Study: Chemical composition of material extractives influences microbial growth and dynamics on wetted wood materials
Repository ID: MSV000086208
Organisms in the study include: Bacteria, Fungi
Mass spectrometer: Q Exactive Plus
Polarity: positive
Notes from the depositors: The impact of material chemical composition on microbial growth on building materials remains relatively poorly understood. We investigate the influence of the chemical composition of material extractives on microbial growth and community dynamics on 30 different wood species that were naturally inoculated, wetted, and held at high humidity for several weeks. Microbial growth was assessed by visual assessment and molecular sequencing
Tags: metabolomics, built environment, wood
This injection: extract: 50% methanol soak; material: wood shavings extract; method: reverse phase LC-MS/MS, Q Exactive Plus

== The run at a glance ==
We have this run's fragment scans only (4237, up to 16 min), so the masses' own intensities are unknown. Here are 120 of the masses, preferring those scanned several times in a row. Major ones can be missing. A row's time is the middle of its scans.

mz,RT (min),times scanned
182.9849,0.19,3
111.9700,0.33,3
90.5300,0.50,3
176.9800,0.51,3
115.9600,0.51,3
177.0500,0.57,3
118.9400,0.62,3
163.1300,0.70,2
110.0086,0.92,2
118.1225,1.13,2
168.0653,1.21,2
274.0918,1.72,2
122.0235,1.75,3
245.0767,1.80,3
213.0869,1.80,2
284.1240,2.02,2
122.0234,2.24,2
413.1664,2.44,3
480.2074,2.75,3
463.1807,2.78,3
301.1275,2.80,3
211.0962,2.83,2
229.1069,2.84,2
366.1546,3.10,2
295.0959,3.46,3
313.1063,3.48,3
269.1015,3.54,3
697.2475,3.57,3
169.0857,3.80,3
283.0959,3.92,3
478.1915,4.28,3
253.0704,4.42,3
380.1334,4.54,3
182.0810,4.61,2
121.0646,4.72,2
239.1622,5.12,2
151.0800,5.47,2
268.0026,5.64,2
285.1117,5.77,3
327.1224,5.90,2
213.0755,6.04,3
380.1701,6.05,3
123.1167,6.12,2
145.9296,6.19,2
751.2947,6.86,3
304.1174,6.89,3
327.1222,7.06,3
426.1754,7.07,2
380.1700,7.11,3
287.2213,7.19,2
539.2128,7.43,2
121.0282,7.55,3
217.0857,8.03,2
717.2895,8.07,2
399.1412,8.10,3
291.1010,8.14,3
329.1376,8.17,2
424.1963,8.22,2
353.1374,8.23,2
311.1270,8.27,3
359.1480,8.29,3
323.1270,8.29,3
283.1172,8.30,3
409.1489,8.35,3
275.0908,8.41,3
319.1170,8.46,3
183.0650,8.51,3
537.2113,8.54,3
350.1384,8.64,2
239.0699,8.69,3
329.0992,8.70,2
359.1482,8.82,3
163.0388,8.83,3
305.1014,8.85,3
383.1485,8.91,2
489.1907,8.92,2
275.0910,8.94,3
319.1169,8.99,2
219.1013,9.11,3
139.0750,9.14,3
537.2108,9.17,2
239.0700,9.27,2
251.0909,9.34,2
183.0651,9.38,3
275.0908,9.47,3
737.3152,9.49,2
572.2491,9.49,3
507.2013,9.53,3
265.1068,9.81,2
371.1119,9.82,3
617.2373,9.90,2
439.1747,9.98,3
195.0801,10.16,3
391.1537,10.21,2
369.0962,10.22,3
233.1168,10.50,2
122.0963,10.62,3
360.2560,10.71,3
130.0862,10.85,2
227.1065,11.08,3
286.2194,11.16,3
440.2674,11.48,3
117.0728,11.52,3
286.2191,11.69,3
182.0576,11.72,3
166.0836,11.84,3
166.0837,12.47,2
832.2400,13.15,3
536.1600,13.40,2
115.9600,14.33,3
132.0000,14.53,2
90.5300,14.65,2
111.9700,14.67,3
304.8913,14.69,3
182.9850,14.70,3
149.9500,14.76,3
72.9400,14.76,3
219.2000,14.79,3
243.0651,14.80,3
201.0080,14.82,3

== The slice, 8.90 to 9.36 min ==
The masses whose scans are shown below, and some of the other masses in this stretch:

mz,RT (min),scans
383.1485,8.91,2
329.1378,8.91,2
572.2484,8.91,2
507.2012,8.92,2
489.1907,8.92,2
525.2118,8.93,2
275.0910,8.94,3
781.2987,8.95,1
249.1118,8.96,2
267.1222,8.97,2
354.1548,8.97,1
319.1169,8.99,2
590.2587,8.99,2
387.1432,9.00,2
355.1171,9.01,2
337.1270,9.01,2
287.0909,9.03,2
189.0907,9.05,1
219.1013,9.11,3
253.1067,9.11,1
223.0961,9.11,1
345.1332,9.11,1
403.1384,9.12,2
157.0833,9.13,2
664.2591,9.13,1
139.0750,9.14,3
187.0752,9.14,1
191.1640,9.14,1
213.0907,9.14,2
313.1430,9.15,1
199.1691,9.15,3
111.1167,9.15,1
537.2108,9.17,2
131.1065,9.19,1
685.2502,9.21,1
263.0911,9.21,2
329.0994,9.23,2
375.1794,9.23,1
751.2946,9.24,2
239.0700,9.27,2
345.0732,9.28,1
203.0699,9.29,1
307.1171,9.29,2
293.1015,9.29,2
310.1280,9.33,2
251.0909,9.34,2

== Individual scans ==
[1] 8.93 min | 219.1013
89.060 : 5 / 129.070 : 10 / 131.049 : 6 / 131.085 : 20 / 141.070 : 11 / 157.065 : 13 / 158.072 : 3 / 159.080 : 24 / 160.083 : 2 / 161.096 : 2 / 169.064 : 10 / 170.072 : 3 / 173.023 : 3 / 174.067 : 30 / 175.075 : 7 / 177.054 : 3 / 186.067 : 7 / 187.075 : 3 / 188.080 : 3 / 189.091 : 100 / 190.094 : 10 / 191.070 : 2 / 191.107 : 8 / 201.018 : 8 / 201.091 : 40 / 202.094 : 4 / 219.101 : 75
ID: Composition C13H15O3+; not identified further.
Peaks: 219.101: C13H15O3+ precursor | 201.091: C13H13O2+ (H2O lost) | 191.107: C12H15O2+ (CO lost) | 189.091: C12H13O2+ (CH2O lost) | 175.075: C11H11O2+ (C2H4O lost) | 169.064: C12H9O+ | 159.080: C11H11O+ (C2H4O2 lost) | 157.065: C11H9O+ (C2H6O2 lost) | 141.070: C11H9+ (C2H6O3 lost) | 131.085: C10H11+ (C3H4O3 lost) | 131.049: C9H7O+ (C4H8O2 lost) | 129.070: C10H9+ (C3H6O3 lost)

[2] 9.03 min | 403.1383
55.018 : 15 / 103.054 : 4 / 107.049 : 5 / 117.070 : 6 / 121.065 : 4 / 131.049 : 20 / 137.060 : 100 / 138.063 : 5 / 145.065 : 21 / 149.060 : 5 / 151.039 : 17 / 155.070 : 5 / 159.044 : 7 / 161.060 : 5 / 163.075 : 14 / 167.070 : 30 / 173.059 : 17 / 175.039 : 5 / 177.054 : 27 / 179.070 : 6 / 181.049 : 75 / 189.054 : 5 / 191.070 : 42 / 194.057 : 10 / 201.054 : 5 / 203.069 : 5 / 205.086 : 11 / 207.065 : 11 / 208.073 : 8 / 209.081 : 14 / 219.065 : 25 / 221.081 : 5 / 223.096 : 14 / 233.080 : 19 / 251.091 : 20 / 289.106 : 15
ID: Ion C21H23O8+, likely [M+H]+ of C21H22O8; structure open.
Peaks: 289.106: C16H17O5+ | 251.091: C13H15O5+ | 233.080: C13H13O4+ | 223.096: C12H15O4+ | 221.081: C12H13O4+ | 219.065: C12H11O4+ | 209.081: C11H13O4+ | 207.065: C11H11O4+ | 205.086: C12H13O3+ | 203.069: C12H11O3+ | 201.054: C12H9O3+ | 191.070: C11H11O3+ | 189.054: C11H9O3+ | 181.049: C9H9O4+ | 179.070: C10H11O3+ | 177.054: C10H9O3+ | 175.039: C10H7O3+ | 173.059: C11H9O2+ | 167.070: C9H11O3+ | 163.075: C10H11O2+ | 161.060: C10H9O2+ | 159.044: C10H7O2+ | 155.070: C8H11O3+ | 151.039: C8H7O3+ | 149.060: C9H9O2+ | 145.065: C10H9O+ | 137.060: C8H9O2+ | 131.049: C9H7O+ | 121.065: C8H9O+ | 117.070: C9H9+ | 107.049: C7H7O+ | 55.018: C3H3O+

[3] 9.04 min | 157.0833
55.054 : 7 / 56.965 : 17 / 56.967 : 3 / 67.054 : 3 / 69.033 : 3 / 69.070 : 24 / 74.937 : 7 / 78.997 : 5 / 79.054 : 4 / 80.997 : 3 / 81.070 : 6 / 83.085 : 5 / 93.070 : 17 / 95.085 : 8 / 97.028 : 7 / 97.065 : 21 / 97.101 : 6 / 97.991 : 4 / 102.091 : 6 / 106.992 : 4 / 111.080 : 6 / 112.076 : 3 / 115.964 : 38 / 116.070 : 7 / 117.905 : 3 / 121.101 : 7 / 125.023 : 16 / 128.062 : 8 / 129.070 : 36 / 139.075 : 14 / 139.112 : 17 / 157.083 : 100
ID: Tentative composition C6H14NaO3+. A better scan would help confirm this.

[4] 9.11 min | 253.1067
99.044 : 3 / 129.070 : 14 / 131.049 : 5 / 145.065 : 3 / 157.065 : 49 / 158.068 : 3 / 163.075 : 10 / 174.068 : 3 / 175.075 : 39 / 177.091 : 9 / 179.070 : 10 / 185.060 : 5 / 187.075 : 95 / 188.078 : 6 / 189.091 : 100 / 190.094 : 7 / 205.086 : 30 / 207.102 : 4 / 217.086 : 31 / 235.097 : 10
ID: Tentative composition C13H17O5+. Another ion of the same compound would help confirm this.
Peaks: 235.097: C13H15O4+ (H2O lost) | 217.086: C13H13O3+ (2 H2O lost) | 207.102: C12H15O3+ (CH2O2 lost) | 205.086: C12H13O3+ (CH4O2 lost) | 189.091: C12H13O2+ (CH2O2 + H2O lost) | 187.075: C12H11O2+ | 185.060: C12H9O2+ | 179.070: C10H11O3+ (C3H6O2 lost) | 177.091: C11H13O2+ (C2H4O3 lost) | 175.075: C11H11O2+ (C2H6O3 lost) | 163.075: C10H11O2+ (C3H6O3 lost) | 157.065: C11H9O+ | 131.049: C9H7O+ | 129.070: C10H9+

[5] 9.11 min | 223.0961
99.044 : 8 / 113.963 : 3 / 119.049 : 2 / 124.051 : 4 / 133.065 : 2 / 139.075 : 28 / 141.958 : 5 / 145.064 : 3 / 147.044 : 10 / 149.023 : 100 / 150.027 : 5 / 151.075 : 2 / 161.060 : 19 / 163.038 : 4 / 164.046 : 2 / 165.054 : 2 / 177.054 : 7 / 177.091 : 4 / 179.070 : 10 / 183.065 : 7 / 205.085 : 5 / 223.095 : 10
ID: Likely Diethyl phthalate, CCOC(=O)c1ccccc1C(=O)OCC (C12H14O4, [M+H]+). A better scan would help confirm this.
Peaks: 223.095: C12H15O4+ precursor | 205.085: C12H13O3+ (H2O lost) | 183.065: C9H11O4+ (C3H4 lost) | 179.070: C10H11O3+ (C2H4O lost) | 177.091: C11H13O2+ (CH2O2 lost) | 177.054: C10H9O3+ (C2H6O lost) | 161.060: C10H9O2+ (C2H6O2 lost) | 149.023: C8H5O3+ (C4H10O lost) | 147.044: C9H7O2+ (C3H8O2 lost) | 139.075: C8H11O2+ (C4H4O2 lost) | 99.044: C5H7O2+
Structure candidates for C12H14O4 [M+H]+, most likely first: Diethyl phthalate, CCOC(=O)c1ccccc1C(=O)OCC 0.89 | something else 0.11

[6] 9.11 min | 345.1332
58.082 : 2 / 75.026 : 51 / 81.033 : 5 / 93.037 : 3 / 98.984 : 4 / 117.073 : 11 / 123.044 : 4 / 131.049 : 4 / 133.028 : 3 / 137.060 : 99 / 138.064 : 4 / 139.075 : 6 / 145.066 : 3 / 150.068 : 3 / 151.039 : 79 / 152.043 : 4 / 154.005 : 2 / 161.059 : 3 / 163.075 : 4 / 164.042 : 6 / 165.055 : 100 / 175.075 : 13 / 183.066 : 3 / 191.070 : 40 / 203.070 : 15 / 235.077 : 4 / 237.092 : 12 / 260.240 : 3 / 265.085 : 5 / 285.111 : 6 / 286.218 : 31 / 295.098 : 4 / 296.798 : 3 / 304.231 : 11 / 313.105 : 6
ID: Ion C19H21O6+, likely [M+H]+ of C19H20O6; structure open.
Peaks: 313.105: C18H17O5+ (CH4O lost) | 295.098: C18H15O4+ | 285.111: C17H17O4+ (C2H4O2 lost) | 265.085: C17H13O3+ | 237.092: C16H13O2+ | 203.070: C12H11O3+ | 191.070: C11H11O3+ | 175.075: C11H11O2+ | 165.055: C9H9O3+ | 163.075: C10H11O2+ | 151.039: C8H7O3+ | 139.075: C8H11O2+ | 137.060: C8H9O2+ | 131.049: C9H7O+ | 81.033: C5H5O+

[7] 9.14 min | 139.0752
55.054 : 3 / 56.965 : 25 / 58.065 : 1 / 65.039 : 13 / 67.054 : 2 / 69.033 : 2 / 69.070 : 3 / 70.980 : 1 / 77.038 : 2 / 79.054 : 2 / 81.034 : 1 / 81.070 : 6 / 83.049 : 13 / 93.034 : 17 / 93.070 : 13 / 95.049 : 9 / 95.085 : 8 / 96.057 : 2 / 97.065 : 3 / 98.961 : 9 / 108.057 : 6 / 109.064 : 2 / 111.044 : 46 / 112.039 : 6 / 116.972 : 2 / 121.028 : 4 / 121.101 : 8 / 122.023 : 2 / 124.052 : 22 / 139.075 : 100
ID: Ion C8H11O2+, likely [M+H]+ of C8H10O2; structure open.
Peaks: 139.075: C8H11O2+ precursor | 111.044: C6H7O2+ (C2H4 lost) | 109.064: C7H9O+ (CH2O lost) | 97.065: C6H9O+ (C2H2O lost) | 95.085: C7H11+ (CO2 lost) | 95.049: C6H7O+ (C2H4O lost) | 93.070: C7H9+ (CH2O2 lost) | 93.034: C6H5O+ (C2H6O lost) | 83.049: C5H7O+ (C3H4O lost) | 81.070: C6H9+ (C2H2O2 lost) | 79.054: C6H7+ (C2H4O2 lost) | 69.070: C5H9+ (C3H2O2 lost) | 69.033: C4H5O+ (C4H6O lost) | 65.039: C5H5+ (C3H6O2 lost) | 55.054: C4H7+ (C4H4O2 lost)

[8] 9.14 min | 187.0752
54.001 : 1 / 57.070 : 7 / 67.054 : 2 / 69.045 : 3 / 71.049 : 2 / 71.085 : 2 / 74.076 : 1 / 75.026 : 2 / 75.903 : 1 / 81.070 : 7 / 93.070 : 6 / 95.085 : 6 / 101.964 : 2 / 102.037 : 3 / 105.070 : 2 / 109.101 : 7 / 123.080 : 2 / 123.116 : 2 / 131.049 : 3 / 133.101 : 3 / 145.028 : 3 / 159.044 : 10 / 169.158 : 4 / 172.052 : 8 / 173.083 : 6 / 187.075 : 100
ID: Tentative composition C12H11O2+.

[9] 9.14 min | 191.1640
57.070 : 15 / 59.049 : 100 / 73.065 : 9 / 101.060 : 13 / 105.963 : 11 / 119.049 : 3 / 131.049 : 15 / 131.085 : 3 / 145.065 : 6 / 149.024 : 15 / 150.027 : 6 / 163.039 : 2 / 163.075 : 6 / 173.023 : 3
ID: Ion C10H23O3+, likely [M+H]+ of C10H22O3; structure open.
Peaks: 101.060: C5H9O2+ | 73.065: C4H9O+ | 59.049: C3H7O+ | 57.070: C4H9+
Structure candidates for C10H22O3 [M+H]+, most likely first: 1-(1-butoxypropan-2-yloxy)propan-2-ol, CCCCOCC(C)OCC(C)O 0.17 | 3-(3-butoxypropoxy)propan-1-ol, CCCCOCCCOCCCO (in silico) 0.03 | something else 0.80

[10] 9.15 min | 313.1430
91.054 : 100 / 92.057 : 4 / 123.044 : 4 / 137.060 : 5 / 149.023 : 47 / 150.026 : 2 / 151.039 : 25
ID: Benzyl butyl phthalate, CCCCOC(=O)c1ccccc1C(=O)OCc1ccccc1 or a close isomer (C19H20O4, [M+H]+).
Peaks: 151.039: C8H7O3+ | 149.023: C8H5O3+ | 137.060: C8H9O2+ | 91.054: C7H7+
Structure candidates for C19H20O4 [M+H]+, most likely first: Benzyl butyl phthalate, CCCCOC(=O)c1ccccc1C(=O)OCc1ccccc1 0.47 | something else 0.53

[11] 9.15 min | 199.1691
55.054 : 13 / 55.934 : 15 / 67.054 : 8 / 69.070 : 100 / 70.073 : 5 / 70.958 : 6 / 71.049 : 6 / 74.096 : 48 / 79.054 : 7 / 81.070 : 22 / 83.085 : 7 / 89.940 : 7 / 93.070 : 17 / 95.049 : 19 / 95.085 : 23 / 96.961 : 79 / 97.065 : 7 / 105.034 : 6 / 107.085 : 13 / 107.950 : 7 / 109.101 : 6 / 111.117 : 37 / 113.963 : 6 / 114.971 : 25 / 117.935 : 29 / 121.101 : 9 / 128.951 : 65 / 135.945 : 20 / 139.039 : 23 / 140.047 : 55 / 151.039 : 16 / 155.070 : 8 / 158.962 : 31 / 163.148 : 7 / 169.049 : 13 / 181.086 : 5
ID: Ion C12H23O2+, likely [M+H]+ of C12H22O2; structure open.

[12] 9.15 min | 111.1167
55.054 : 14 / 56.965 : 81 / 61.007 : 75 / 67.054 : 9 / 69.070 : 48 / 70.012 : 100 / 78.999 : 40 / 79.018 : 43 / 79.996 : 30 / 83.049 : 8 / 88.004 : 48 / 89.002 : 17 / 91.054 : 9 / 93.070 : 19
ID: Tentative composition C8H15+. May be an in-source fragment. Much of the strong signal is not assigned to this ion.

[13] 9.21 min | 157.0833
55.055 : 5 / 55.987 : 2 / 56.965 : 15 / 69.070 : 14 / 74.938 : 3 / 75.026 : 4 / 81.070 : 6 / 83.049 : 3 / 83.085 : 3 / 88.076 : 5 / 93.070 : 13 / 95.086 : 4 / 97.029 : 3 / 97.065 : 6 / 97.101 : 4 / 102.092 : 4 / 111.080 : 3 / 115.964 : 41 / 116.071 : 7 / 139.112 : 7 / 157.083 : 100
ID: Tentative composition C6H14NaO3+. A better scan would help confirm this.

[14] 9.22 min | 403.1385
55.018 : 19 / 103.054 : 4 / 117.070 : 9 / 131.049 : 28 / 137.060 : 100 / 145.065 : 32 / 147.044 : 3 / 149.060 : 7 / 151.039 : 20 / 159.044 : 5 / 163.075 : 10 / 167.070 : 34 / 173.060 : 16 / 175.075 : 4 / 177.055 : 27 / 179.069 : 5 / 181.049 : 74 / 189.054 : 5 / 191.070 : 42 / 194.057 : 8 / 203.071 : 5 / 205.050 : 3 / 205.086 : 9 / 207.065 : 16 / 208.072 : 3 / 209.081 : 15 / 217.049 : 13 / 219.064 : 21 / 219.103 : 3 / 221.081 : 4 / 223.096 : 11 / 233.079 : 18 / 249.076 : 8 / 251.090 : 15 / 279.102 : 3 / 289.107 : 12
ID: Ion C21H23O8+, likely [M+H]+ of C21H22O8; structure open.
Peaks: 289.107: C16H17O5+ | 251.090: C13H15O5+ | 249.076: C13H13O5+ | 233.079: C13H13O4+ | 223.096: C12H15O4+ | 221.081: C12H13O4+ | 219.064: C12H11O4+ | 217.049: C12H9O4+ | 209.081: C11H13O4+ | 207.065: C11H11O4+ | 205.086: C12H13O3+ | 203.071: C12H11O3+ | 191.070: C11H11O3+ | 189.054: C11H9O3+ | 181.049: C9H9O4+ | 179.069: C10H11O3+ | 177.055: C10H9O3+ | 173.060: C11H9O2+ | 167.070: C9H11O3+ | 163.075: C10H11O2+ | 159.044: C10H7O2+ | 151.039: C8H7O3+ | 149.060: C9H9O2+ | 145.065: C10H9O+ | 137.060: C8H9O2+ | 131.049: C9H7O+ | 117.070: C9H9+ | 103.054: C8H7+ | 55.018: C3H3O+

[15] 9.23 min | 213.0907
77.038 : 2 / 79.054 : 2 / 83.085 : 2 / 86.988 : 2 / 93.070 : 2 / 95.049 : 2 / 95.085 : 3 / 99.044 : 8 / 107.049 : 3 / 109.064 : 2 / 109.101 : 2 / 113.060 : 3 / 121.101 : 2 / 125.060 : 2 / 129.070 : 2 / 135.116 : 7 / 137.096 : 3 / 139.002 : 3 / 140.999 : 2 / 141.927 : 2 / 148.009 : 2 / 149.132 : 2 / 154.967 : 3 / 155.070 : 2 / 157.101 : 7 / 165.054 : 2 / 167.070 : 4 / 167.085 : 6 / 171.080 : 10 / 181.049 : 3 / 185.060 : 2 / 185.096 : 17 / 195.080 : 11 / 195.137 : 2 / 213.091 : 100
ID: Composition C14H13O2+; not identified further.
Peaks: 213.091: C14H13O2+ precursor | 195.080: C14H11O+ (H2O lost) | 185.096: C13H13O+ (CO lost) | 185.060: C12H9O2+ (C2H4 lost) | 171.080: C12H11O+ (C2H2O lost) | 167.085: C13H11+ (CH2O2 lost) | 157.101: C12H13+ (C2O2 lost) | 129.070: C10H9+ (C4H4O2 lost) | 125.060: C7H9O2+ (C7H4 lost) | 113.060: C6H9O2+ | 109.064: C7H9O+ | 107.049: C7H7O+ | 99.044: C5H7O2+ | 95.049: C6H7O+ | 93.070: C7H9+ | 79.054: C6H7+ | 77.038: C6H5+

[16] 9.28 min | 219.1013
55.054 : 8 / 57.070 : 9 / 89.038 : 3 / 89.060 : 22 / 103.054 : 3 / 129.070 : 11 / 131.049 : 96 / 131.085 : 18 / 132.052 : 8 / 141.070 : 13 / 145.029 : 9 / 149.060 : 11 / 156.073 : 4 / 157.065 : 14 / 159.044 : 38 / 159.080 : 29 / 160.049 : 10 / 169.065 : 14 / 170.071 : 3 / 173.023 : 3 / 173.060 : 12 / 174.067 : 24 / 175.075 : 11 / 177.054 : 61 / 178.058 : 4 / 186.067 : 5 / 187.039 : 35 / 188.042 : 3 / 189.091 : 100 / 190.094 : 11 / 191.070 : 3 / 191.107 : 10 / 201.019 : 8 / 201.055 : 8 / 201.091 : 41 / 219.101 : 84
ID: Composition C13H15O3+; not identified further.
Peaks: 219.101: C13H15O3+ precursor | 201.091: C13H13O2+ (H2O lost) | 191.107: C12H15O2+ (CO lost) | 189.091: C12H13O2+ (CH2O lost) | 177.054: C10H9O3+ (C3H6 lost) | 175.075: C11H11O2+ (C2H4O lost) | 173.060: C11H9O2+ (C2H6O lost) | 169.065: C12H9O+ | 159.080: C11H11O+ (C2H4O2 lost) | 159.044: C10H7O2+ (C3H8O lost) | 157.065: C11H9O+ (C2H6O2 lost) | 149.060: C9H9O2+ (C4H6O lost) | 145.029: C9H5O2+ (C4H10O lost) | 141.070: C11H9+ (C2H6O3 lost) | 131.085: C10H11+ (C3H4O3 lost) | 131.049: C9H7O+ (C4H8O2 lost) | 129.070: C10H9+ (C3H6O3 lost) | 57.070: C4H9+ | 55.054: C4H7+

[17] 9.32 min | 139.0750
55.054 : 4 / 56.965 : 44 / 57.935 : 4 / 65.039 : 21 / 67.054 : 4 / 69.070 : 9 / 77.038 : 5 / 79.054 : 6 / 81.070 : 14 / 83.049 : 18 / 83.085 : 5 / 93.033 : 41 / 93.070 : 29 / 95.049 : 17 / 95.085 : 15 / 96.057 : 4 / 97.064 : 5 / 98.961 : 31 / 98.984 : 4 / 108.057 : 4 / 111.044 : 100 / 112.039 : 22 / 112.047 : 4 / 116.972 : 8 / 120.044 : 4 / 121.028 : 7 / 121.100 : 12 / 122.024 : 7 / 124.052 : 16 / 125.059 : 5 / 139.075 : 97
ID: Ion C8H11O2+, likely [M+H]+ of C8H10O2; structure open.
Peaks: 139.075: C8H11O2+ precursor | 125.059: C7H9O2+ (CH2 lost) | 111.044: C6H7O2+ (C2H4 lost) | 97.064: C6H9O+ (C2H2O lost) | 95.085: C7H11+ (CO2 lost) | 95.049: C6H7O+ (C2H4O lost) | 93.070: C7H9+ (CH2O2 lost) | 93.033: C6H5O+ (C2H6O lost) | 83.085: C6H11+ (C2O2 lost) | 83.049: C5H7O+ (C3H4O lost) | 81.070: C6H9+ (C2H2O2 lost) | 79.054: C6H7+ (C2H4O2 lost) | 77.038: C6H5+ (C2H6O2 lost) | 69.070: C5H9+ (C3H2O2 lost) | 65.039: C5H5+ (C3H6O2 lost)

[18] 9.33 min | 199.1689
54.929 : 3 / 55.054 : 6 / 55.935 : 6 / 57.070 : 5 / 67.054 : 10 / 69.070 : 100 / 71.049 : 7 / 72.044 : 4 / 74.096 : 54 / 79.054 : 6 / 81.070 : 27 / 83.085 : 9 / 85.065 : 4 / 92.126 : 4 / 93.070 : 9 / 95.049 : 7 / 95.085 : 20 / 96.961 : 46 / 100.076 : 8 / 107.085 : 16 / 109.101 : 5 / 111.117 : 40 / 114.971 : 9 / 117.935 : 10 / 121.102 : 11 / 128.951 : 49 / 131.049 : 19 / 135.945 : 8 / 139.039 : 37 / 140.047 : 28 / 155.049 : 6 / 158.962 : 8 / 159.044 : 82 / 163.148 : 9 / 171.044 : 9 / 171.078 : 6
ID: Composition C12H23O2+; not identified further.

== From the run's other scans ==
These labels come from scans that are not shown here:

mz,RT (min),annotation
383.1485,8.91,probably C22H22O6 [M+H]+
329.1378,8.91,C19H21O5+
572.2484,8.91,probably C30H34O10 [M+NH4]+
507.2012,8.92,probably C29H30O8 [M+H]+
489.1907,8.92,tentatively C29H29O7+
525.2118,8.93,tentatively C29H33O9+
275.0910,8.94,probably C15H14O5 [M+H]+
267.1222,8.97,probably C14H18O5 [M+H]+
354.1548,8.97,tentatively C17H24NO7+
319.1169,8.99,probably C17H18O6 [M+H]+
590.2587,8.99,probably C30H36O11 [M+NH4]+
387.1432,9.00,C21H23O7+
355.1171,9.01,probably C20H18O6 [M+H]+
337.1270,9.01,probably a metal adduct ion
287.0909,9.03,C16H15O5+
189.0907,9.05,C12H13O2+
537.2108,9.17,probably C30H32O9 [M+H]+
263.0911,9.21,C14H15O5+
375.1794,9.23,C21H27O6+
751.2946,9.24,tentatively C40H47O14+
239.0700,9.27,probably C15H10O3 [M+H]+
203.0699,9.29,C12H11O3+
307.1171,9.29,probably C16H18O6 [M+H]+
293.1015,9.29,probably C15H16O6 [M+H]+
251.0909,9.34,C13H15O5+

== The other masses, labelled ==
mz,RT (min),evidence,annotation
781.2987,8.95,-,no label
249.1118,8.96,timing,probably [M+H-H2O]+ of the molecule that gives 267.1222 (C14H18O5)
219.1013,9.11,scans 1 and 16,C13H15O3+
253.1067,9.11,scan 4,tentatively C13H17O5+
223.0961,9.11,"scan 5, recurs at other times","likely Diethyl phthalate, C12H14O4 [M+H]+, usually a lab contaminant (perhaps background, or a peak's tail)"
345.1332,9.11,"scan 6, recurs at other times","probably C19H20O6 [M+H]+ (perhaps background, or a peak's tail)"
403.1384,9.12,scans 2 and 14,probably C21H22O8 [M+H]+
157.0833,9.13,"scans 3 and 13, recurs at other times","tentatively C6H14NaO3+ (perhaps background, or a peak's tail)"
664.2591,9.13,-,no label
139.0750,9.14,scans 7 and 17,probably C8H10O2 [M+H]+
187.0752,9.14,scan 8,tentatively C12H11O2+
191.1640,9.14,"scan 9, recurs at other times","probably C10H22O3 [M+H]+ (perhaps background, or a peak's tail)"
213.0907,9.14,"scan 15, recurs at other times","C14H13O2+ (perhaps background, or a peak's tail)"
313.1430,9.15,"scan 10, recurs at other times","Benzyl butyl phthalate or an isomer, C19H20O4 [M+H]+, usually a lab contaminant (perhaps background, or a peak's tail)"
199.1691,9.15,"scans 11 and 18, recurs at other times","probably C12H22O2 [M+H]+ (perhaps background, or a peak's tail)"
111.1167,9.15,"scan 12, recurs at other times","tentatively C8H15+ (the spectrum may be mixed) (perhaps background, or a peak's tail)"
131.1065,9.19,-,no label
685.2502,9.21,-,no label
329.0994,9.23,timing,probably [M+Na]+ of the molecule that gives 307.1171 (C16H18O6)
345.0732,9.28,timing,probably [M+K]+ of the molecule that gives 307.1171 (C16H18O6)
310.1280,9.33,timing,probably [M+NH4]+ of the molecule that gives 293.1015 (C15H16O6)

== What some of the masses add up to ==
- At 8.97 min, 2 masses probably come from one molecule, C14H18O5: 267.1222 [M+H]+ and 249.1118 [M+H-H2O]+.
- At 9.29 min, 3 masses probably come from one molecule, C16H18O6: 307.1171 [M+H]+, 329.0994 [M+Na]+ and 345.0732 [M+K]+.
- At 9.29 min, 2 masses probably come from one molecule, C15H16O6: 293.1015 [M+H]+ and 310.1280 [M+NH4]+.